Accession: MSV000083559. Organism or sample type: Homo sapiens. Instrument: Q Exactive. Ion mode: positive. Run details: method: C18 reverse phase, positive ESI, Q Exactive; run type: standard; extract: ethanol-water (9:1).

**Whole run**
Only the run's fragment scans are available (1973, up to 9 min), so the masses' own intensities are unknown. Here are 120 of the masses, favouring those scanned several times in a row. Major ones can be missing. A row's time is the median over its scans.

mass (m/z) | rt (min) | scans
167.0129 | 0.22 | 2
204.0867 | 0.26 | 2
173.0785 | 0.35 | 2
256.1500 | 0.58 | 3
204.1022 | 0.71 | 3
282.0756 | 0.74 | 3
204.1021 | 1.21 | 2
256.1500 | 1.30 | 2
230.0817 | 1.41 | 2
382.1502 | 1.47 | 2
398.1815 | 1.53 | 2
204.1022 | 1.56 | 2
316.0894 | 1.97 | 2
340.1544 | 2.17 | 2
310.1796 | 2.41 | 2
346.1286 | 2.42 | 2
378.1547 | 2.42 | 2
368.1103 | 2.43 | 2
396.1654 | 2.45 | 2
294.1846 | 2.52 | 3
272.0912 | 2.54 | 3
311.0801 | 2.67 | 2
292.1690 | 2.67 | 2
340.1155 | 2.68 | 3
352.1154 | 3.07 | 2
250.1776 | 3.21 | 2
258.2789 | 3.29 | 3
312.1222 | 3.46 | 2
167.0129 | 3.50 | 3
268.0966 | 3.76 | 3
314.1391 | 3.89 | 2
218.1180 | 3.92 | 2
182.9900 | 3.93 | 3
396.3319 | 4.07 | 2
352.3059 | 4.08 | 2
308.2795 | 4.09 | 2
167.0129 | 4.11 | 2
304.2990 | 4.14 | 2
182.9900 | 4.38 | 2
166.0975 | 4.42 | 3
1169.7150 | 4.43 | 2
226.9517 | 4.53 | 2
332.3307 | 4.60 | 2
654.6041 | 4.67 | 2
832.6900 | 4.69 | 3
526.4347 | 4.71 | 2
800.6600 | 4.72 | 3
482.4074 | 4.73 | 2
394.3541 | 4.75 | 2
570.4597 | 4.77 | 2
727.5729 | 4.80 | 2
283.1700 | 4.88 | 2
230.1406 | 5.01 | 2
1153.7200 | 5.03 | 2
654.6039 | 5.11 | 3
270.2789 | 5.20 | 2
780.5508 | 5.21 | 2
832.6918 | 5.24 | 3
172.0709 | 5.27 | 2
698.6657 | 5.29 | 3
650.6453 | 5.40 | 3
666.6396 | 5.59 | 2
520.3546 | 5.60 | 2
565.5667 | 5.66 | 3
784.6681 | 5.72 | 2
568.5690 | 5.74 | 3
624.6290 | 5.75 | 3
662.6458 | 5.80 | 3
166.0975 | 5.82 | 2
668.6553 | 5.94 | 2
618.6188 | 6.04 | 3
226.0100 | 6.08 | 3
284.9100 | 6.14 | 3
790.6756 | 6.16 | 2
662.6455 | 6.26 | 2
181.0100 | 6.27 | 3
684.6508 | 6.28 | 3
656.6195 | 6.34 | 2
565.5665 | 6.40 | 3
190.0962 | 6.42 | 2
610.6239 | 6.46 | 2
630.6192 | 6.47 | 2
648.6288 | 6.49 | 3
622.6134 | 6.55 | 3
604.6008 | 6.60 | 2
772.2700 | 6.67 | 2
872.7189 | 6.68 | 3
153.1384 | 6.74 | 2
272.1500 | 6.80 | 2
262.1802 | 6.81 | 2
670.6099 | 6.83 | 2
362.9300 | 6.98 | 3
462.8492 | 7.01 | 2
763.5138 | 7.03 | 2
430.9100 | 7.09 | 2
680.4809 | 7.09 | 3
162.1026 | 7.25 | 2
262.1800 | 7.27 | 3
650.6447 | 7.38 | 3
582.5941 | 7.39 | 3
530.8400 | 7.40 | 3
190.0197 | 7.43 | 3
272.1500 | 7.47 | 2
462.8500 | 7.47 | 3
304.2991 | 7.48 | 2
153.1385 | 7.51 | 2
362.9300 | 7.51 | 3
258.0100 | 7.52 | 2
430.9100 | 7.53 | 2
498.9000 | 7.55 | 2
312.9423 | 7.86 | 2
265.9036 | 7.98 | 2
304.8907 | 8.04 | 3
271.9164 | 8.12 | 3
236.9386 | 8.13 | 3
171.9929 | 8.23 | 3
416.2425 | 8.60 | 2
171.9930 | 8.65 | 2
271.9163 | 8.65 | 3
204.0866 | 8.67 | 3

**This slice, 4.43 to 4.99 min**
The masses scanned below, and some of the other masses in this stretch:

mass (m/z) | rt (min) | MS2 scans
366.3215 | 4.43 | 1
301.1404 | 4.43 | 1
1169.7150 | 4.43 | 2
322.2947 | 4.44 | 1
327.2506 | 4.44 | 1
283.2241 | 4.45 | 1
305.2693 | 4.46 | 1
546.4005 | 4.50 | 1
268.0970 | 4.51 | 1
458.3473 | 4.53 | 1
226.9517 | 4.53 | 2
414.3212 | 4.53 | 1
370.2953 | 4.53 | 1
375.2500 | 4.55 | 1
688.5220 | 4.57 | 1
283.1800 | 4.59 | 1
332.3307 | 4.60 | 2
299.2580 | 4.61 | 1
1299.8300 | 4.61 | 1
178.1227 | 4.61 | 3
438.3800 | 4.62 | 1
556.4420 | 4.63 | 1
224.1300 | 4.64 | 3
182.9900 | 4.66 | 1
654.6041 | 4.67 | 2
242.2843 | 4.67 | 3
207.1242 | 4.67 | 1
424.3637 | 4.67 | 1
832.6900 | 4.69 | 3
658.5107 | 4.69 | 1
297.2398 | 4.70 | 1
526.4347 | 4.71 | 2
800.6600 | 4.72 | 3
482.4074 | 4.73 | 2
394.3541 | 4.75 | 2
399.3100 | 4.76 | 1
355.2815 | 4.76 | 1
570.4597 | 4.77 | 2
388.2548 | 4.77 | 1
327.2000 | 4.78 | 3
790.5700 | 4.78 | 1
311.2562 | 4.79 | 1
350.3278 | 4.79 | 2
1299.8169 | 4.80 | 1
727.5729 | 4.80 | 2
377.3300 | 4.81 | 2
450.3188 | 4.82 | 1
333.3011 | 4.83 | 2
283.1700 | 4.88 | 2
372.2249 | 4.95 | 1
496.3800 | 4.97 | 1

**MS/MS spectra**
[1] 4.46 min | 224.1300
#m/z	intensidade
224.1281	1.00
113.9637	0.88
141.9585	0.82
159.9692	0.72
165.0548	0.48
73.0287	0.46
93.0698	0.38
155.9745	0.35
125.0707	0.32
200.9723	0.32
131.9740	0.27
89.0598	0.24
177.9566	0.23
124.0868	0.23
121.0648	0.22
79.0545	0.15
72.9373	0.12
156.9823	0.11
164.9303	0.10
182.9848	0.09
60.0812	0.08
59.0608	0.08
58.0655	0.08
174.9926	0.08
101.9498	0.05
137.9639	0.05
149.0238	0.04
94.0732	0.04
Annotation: Fragments with one fitting formula: 93.0698 C7H9+, 89.0598 C4H9O2+, 79.0545 C6H7+, 73.0287 C3H5O2+, 60.0812 C3H10N+, 58.0655 C3H8N+. Possible markers: 89.0598 (polyethylene glycol unit). No confident formula. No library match.

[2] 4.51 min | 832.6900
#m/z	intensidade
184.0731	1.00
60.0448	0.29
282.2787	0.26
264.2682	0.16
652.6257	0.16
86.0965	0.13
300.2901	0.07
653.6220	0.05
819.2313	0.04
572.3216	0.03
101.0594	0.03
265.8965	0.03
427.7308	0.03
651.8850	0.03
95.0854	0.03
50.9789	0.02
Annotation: Mass differences fit C6H12O6 to 652.6257. Fragments with one fitting formula: 86.0965 C5H12N+, 60.0448 C2H6NO+. No confident formula. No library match.

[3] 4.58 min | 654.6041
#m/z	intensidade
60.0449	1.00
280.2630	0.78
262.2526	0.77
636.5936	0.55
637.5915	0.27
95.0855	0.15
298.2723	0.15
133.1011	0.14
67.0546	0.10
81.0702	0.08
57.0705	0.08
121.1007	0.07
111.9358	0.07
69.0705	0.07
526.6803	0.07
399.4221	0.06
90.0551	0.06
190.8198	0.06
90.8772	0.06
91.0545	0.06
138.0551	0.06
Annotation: Ion C40H80NO5+, likely [M+H]+ of C40H79NO5; structure open. Class: Sphingolipids.
Annotated peaks:
m/z 636.5936 C40H78NO4+ (loss of H2O)
m/z 399.4221 C26H55O2+
m/z 298.2723 C18H36NO2+
m/z 280.2630 C18H34NO+
m/z 262.2526 C18H32N+
m/z 138.0551 C7H8NO2+
m/z 133.1011 C10H13+
m/z 121.1007 C9H13+
m/z 95.0855 C7H11+
m/z 91.0545 C7H7+
m/z 90.0551 C3H8NO2+
m/z 81.0702 C6H9+
m/z 69.0705 C5H9+
m/z 67.0546 C5H7+
m/z 60.0449 C2H6NO+
m/z 57.0705 C4H9+

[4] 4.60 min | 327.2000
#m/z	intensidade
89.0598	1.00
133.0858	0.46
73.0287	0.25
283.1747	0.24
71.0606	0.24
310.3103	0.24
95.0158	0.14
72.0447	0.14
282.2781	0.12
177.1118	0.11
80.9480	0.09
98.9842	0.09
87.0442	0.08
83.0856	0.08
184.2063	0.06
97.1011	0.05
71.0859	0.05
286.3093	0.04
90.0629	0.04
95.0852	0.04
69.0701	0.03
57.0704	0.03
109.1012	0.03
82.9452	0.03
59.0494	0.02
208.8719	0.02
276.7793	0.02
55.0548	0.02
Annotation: Tentatively heptaethylene glycol, OCCOCCOCCOCCOCCOCCOCCO (C14H30O8, [M+H]+). Class: Organooxygen compounds.
Ranked candidates for C14H30O8 [M+H]+:
heptaethylene glycol, OCCOCCOCCOCCOCCOCCOCCO (0.55)
not listed (0.45)
Annotated peaks:
m/z 283.1747 C12H27O7+ (loss of C2H4O)
m/z 177.1118 C8H17O4+ (loss of C6H14O4)
m/z 133.0858 C6H13O3+ (loss of C8H18O5)
m/z 97.1011 C7H13+
m/z 89.0598 C4H9O2+
m/z 87.0442 C4H7O2+
m/z 83.0856 C6H11+
m/z 73.0287 C3H5O2+
m/z 71.0859 C5H11+

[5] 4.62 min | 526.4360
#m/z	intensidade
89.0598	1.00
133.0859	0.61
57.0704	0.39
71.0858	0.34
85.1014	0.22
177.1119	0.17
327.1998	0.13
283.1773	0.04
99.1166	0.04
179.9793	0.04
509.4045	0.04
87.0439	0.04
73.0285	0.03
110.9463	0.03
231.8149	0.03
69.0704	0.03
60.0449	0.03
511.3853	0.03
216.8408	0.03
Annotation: Fragments with one fitting formula: 89.0598 C4H9O2+, 85.1014 C6H13+, 71.0858 C5H11+, 57.0704 C4H9+. Possible markers: 89.0598 (polyethylene glycol unit). No confident formula. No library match.

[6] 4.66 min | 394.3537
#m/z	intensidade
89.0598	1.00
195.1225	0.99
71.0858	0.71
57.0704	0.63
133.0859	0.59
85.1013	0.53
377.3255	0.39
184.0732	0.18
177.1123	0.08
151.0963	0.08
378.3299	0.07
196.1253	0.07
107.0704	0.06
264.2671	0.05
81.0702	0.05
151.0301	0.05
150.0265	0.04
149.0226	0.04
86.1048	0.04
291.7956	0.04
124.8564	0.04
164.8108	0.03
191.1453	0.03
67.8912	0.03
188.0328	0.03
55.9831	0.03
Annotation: Ion C21H48NO5+, likely [M+NH4]+ of C21H44O5; structure open. Class: Organooxygen compounds.
Annotated peaks:
m/z 377.3255 C21H45O5+ (loss of NH3)
m/z 264.2671 C18H34N+
m/z 195.1225 C8H19O5+ (loss of C13H29N)
m/z 151.0963 C6H15O4+
m/z 107.0704 C4H11O3+
m/z 85.1013 C6H13+
m/z 81.0702 C6H9+
m/z 71.0858 C5H11+
m/z 57.0704 C4H9+

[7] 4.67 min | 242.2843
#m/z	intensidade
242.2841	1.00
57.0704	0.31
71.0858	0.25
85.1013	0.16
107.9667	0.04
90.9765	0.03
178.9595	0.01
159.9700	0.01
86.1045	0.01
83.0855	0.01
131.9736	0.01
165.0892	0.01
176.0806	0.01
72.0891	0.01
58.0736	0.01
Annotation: Composition C16H36N+; not identified further. Class: Organonitrogen compounds.
Annotated peaks:
m/z 242.2841 precursor
m/z 85.1013 C6H13+ (loss of C10H23N)
m/z 71.0858 C5H11+ (loss of C11H25N)
m/z 57.0704 C4H9+ (loss of C12H27N)

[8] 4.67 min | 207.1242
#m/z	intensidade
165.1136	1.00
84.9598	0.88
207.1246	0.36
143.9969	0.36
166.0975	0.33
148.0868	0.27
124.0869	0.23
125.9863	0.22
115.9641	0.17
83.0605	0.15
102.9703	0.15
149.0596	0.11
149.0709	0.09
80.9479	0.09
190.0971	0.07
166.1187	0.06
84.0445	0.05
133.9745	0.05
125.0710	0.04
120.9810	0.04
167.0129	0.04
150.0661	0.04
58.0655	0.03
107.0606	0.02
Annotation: Composition C10H15N4O+; not identified further.
Annotated peaks:
m/z 207.1246 precursor
m/z 190.0971 C10H12N3O+ (loss of NH3)
m/z 166.0975 C8H12N3O+ (loss of C2H3N)
m/z 165.1136 C8H13N4+ (loss of C2H2O)
m/z 149.0709 C8H9N2O+ (loss of C2H6N2)
m/z 148.0868 C8H10N3+ (loss of C2H5NO)
m/z 125.0710 C6H9N2O+ (loss of C4H6N2)
m/z 124.0869 C6H10N3+ (loss of C4H5NO)
m/z 84.0445 C4H6NO+ (loss of C6H9N3)
m/z 83.0605 C4H7N2+ (loss of C6H8N2O)

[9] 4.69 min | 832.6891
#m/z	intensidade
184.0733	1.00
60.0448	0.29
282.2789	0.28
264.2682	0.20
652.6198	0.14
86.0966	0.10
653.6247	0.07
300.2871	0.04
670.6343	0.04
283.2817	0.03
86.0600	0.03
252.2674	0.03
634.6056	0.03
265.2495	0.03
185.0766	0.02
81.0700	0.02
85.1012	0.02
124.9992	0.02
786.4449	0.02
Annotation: Fragments with one fitting formula: 86.0966 C5H12N+, 60.0448 C2H6NO+. No confident formula. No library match.

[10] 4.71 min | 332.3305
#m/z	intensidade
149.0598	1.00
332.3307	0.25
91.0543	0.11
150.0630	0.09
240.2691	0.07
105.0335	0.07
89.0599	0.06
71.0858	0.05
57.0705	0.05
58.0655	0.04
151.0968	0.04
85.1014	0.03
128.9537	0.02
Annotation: Composition C23H42N+; not identified further. Some main peaks are unassigned, so the spectrum may be mixed.

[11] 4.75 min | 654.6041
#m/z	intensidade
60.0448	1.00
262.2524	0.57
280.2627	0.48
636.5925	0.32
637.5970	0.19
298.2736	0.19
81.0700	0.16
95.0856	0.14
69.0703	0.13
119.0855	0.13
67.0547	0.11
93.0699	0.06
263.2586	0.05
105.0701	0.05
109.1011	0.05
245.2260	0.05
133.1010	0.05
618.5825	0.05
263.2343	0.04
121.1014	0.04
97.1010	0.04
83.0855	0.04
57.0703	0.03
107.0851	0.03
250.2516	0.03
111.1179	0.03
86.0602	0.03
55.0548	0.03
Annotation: Composition C40H80NO5+; not identified further. Class: Sphingolipids.
Annotated peaks:
m/z 636.5925 C40H78NO4+ (loss of H2O)
m/z 618.5825 C40H76NO3+ (loss of 2 H2O)
m/z 298.2736 C18H36NO2+
m/z 280.2627 C18H34NO+
m/z 262.2524 C18H32N+
m/z 245.2260 C18H29+
m/z 133.1010 C10H13+
m/z 119.0855 C9H11+
m/z 109.1011 C8H13+
m/z 105.0701 C8H9+
m/z 95.0856 C7H11+
m/z 93.0699 C7H9+
m/z 81.0700 C6H9+
m/z 69.0703 C5H9+
m/z 67.0547 C5H7+
m/z 60.0448 C2H6NO+

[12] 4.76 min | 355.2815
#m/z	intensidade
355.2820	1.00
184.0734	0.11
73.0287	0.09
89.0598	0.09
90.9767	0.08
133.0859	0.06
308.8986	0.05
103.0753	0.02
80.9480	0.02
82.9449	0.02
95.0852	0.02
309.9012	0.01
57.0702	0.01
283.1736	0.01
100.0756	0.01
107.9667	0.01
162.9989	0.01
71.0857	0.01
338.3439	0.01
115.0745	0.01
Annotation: Fragments with one fitting formula: 95.0852 C7H11+, 89.0598 C4H9O2+, 73.0287 C3H5O2+, 71.0857 C5H11+, 57.0702 C4H9+. Possible markers: 89.0598 (polyethylene glycol unit). No confident formula. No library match.

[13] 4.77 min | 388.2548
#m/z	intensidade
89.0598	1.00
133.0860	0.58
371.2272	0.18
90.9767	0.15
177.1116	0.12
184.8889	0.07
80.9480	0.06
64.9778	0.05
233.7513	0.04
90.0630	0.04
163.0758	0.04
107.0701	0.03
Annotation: [M+NH4]+ of C16H34O9, probably Octaethylene glycol, OCCOCCOCCOCCOCCOCCOCCOCCO. Class: Organooxygen compounds.
Ranked candidates for C16H34O9 [M+NH4]+:
Octaethylene glycol, OCCOCCOCCOCCOCCOCCOCCOCCO (0.88)
not listed (0.12)
Annotated peaks:
m/z 371.2272 C16H35O9+ (loss of NH3)
m/z 177.1116 C8H17O4+ from *CCOCCOCCOCCO
m/z 133.0860 C6H13O3+ from *CCOCCOCCO
m/z 89.0598 C4H9O2+ from *CCOCCO

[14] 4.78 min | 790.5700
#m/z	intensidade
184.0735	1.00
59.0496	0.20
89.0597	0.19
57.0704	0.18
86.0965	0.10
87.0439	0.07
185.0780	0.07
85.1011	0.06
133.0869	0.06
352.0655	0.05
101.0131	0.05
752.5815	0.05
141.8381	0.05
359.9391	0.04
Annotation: Tentative composition C44H82NNaO7P+. This ion alone may not settle the call.
Annotated peaks:
m/z 87.0439 C4H7O2+
m/z 86.0965 C5H12N+
m/z 85.1011 C6H13+
m/z 59.0496 C3H7O+
m/z 57.0704 C4H9+

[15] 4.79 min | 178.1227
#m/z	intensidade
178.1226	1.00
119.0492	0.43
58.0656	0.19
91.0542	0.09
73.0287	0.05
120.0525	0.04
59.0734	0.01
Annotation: Composition C11H16NO+; not identified further. Class: Benzene and substituted derivatives.
Ranked candidates for C11H16NO [M]+:
(3-formylphenyl)methyl-trimethylazanium, C[N+](C)(C)Cc1cccc(C=O)c1 (0.34)
(2-formylphenyl)methyl-trimethylazanium, C[N+](C)(C)Cc1ccccc1C=O (0.27)
trimethyl(phenacyl)azanium, C[N+](C)(C)CC(=O)c1ccccc1 (0.16)
(4-formylphenyl)methyl-trimethylazanium, C[N+](C)(C)Cc1ccc(C=O)cc1 (0.04)
not listed (0.19)
Annotated peaks:
m/z 178.1226 precursor
m/z 119.0492 C8H7O+ (loss of C3H9N)
m/z 91.0542 C7H7+ (loss of C4H9NO)
m/z 58.0656 C3H8N+ (loss of C8H8O)

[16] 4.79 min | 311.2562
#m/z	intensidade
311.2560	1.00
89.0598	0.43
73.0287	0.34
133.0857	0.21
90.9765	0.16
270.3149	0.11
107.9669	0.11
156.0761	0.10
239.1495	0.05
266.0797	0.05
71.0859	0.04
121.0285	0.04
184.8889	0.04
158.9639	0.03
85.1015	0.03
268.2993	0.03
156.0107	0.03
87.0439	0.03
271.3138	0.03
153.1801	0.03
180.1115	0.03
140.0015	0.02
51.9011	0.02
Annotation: Tentative composition C19H35O3+. This scan alone may not settle the call.
Annotated peaks:
m/z 311.2560 precursor
m/z 87.0439 C4H7O2+
m/z 85.1015 C6H13+
m/z 73.0287 C3H5O2+
m/z 71.0859 C5H11+

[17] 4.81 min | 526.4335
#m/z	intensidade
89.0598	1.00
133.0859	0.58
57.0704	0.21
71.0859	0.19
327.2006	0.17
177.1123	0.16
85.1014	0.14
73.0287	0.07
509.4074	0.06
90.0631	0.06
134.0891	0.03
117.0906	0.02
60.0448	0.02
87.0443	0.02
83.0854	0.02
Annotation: [M+NH4]+ of C27H56O8; a weak lead is CCCCCCCCCCCCCOCCOCCOCCOCCOCCOCCOCCO or something close to it. Class: Organooxygen compounds.
Annotated peaks:
m/z 509.4074 C27H57O8+ (loss of NH3)
m/z 327.2006 C14H31O8+ (loss of C13H29N)
m/z 85.1014 C6H13+
m/z 73.0287 C3H5O2+
m/z 71.0859 C5H11+
m/z 57.0704 C4H9+

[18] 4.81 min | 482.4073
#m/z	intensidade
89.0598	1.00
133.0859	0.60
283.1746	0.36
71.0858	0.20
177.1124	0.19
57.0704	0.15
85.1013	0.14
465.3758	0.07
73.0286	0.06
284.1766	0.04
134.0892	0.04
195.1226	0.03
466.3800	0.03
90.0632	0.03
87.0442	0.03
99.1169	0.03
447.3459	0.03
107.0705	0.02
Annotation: Ion C25H56NO7+, likely [M+NH4]+ of C25H52O7; structure open. Class: Organooxygen compounds.
Ranked candidates for C25H52O7 [M+NH4]+:
CCCCCCCCCCCCCOCCOCCOCCOCCOCCOCCO (0.28)
CCCCCCCCCCCC(C)OCCOCCOCCOCCOCCOCCO (in silico) (0.06)
not listed (0.66)
Annotated peaks:
m/z 465.3758 C25H53O7+ (loss of NH3)
m/z 283.1746 C12H27O7+ (loss of C13H29N)
m/z 85.1013 C6H13+
m/z 73.0286 C3H5O2+
m/z 71.0858 C5H11+
m/z 57.0704 C4H9+

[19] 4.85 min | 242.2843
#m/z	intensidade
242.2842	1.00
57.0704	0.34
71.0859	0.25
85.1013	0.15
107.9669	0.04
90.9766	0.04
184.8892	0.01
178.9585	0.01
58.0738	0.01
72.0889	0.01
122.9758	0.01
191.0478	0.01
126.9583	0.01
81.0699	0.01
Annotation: Composition C16H36N+; not identified further. Class: Organonitrogen compounds.
Annotated peaks:
m/z 242.2842 precursor
m/z 85.1013 C6H13+ (loss of C10H23N)
m/z 71.0859 C5H11+ (loss of C11H25N)
m/z 57.0704 C4H9+ (loss of C12H27N)

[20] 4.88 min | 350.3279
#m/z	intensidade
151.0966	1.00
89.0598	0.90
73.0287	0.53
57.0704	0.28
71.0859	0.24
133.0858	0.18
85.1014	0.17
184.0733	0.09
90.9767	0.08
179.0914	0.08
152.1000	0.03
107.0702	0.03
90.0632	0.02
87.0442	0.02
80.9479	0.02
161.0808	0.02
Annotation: [M+NH4]+ of C19H40O4; a weak lead is 2-[2-(2-tridecoxyethoxy)ethoxy]ethanol, CCCCCCCCCCCCCOCCOCCOCCO or something close to it. Class: Organooxygen compounds.
Annotated peaks:
m/z 151.0966 C6H15O4+ (loss of C13H29N)
m/z 85.1014 C6H13+
m/z 73.0287 C3H5O2+
m/z 71.0859 C5H11+
m/z 57.0704 C4H9+

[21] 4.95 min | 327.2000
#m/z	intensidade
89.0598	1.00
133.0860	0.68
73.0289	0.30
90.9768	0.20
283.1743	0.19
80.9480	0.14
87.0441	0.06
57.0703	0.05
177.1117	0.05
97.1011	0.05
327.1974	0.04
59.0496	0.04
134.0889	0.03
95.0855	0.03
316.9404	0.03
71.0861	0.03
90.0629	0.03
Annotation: Tentatively heptaethylene glycol, OCCOCCOCCOCCOCCOCCOCCO (C14H30O8, [M+H]+). Class: Organooxygen compounds.
Ranked candidates for C14H30O8 [M+H]+:
heptaethylene glycol, OCCOCCOCCOCCOCCOCCOCCO (0.57)
not listed (0.43)
Annotated peaks:
m/z 283.1743 C12H27O7+ (loss of C2H4O)
m/z 177.1117 C8H17O4+ (loss of C6H14O4)
m/z 133.0860 C6H13O3+ (loss of C8H18O5)
m/z 97.1011 C7H13+
m/z 89.0598 C4H9O2+
m/z 87.0441 C4H7O2+
m/z 73.0289 C3H5O2+
m/z 57.0703 C4H9+

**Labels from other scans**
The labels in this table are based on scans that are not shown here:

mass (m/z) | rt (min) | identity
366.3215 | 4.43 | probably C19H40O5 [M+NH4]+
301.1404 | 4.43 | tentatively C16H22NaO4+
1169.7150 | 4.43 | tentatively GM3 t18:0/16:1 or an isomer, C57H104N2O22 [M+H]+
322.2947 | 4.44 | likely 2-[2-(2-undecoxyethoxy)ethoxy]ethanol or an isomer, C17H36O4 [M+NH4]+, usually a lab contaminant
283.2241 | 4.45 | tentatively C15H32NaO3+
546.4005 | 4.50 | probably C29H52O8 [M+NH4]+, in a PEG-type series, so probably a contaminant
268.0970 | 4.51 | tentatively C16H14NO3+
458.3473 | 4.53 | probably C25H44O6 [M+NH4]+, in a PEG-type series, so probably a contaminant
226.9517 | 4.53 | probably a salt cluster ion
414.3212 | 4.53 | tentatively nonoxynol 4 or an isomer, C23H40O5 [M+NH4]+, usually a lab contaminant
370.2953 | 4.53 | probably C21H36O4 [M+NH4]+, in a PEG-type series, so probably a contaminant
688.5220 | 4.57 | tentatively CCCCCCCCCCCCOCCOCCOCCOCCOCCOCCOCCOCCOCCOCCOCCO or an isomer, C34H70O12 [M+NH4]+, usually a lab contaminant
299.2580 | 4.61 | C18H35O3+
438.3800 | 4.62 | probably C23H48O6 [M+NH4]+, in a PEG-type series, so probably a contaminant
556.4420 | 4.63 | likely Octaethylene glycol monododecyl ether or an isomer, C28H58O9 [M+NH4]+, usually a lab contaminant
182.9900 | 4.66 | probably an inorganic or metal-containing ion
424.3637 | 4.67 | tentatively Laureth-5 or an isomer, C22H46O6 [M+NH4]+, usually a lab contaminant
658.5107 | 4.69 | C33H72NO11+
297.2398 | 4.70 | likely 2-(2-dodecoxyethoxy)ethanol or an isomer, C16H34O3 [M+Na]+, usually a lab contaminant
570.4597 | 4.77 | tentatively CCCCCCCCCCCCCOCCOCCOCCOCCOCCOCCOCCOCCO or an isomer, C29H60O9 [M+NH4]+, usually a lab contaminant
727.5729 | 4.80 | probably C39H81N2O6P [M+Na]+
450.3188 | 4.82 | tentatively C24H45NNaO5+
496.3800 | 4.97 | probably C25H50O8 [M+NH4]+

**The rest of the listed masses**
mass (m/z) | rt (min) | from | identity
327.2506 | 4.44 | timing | probably [M+Na]+ of the molecule that gives 322.2947 (likely 2-[2-(2-undecoxyethoxy)ethoxy]ethanol or an isomer), usually a lab contaminant
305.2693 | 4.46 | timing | probably [M+H]+ of the molecule that gives 322.2947 (likely 2-[2-(2-undecoxyethoxy)ethoxy]ethanol or an isomer), usually a lab contaminant
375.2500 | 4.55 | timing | probably [M+Na]+ of the molecule that gives 370.2953 (C21H36O4), in a PEG-type series, so probably a contaminant
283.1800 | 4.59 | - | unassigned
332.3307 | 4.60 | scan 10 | probably C23H42N+ (the spectrum may be mixed)
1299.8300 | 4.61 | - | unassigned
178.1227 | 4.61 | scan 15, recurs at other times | C11H16NO+ (perhaps background, or a peak's tail)
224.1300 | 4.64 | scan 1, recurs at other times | unassigned (perhaps background, or a peak's tail)
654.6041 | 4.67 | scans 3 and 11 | probably C40H79NO5 [M+H]+
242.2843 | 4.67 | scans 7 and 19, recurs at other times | C16H36N+ (perhaps background, or a peak's tail)
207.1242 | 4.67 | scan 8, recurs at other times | C10H15N4O+ (perhaps background, or a peak's tail)
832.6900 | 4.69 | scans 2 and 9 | unassigned
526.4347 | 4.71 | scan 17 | tentatively CCCCCCCCCCCCCOCCOCCOCCOCCOCCOCCOCCO or an isomer, C27H56O8 [M+NH4]+, usually a lab contaminant
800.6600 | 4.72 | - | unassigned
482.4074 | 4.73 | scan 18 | probably C25H52O7 [M+NH4]+, in a PEG-type series, so probably a contaminant
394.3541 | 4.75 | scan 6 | probably C21H44O5 [M+NH4]+, in a PEG-type series, so probably a contaminant
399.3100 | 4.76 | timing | probably [M+Na]+ of the molecule that gives 394.3541 (C21H44O5), in a PEG-type series, so probably a contaminant
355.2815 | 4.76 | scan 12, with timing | probably [M+Na]+ of the molecule that gives 350.3278 (tentatively 2-[2-(2-tridecoxyethoxy)ethoxy]ethanol or an isomer), usually a lab contaminant
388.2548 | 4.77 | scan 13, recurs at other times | likely Octaethylene glycol, C16H34O9 [M+NH4]+, usually a lab contaminant (perhaps background, or a peak's tail)
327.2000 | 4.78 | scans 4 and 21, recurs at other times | tentatively heptaethylene glycol, C14H30O8 [M+H]+, usually a lab contaminant (perhaps background, or a peak's tail)
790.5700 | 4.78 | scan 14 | tentatively C44H82NNaO7P+
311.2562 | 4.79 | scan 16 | tentatively C19H35O3+
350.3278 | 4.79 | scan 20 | tentatively 2-[2-(2-tridecoxyethoxy)ethoxy]ethanol or an isomer, C19H40O4 [M+NH4]+, usually a lab contaminant
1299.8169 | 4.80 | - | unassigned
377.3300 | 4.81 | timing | probably [M+H]+ of the molecule that gives 394.3541 (C21H44O5), in a PEG-type series, so probably a contaminant
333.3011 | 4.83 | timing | probably [M+H]+ of the molecule that gives 350.3278 (tentatively 2-[2-(2-tridecoxyethoxy)ethoxy]ethanol or an isomer), usually a lab contaminant
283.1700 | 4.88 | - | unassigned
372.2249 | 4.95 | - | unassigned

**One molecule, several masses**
- At 4.44 min, 3 masses probably come from one molecule, likely 2-[2-(2-undecoxyethoxy)ethoxy]ethanol or an isomer (C17H36O4), usually a lab contaminant: 322.2947 [M+NH4]+, 305.2693 [M+H]+ and 327.2506 [M+Na]+.
- At 4.53 min, 2 masses probably come from one molecule, C21H36O4, in a PEG-type series, so probably a contaminant: 370.2953 [M+NH4]+ and 375.2500 [M+Na]+.
- At 4.75 min, 3 masses probably come from one molecule, C21H44O5, in a PEG-type series, so probably a contaminant: 394.3541 [M+NH4]+, 377.3300 [M+H]+ and 399.3100 [M+Na]+.
- At 4.79 min, 3 masses probably come from one molecule, tentatively 2-[2-(2-tridecoxyethoxy)ethoxy]ethanol or an isomer (C19H40O4), usually a lab contaminant: 350.3278 [M+NH4]+, 333.3011 [M+H]+ and 355.2815 [M+Na]+.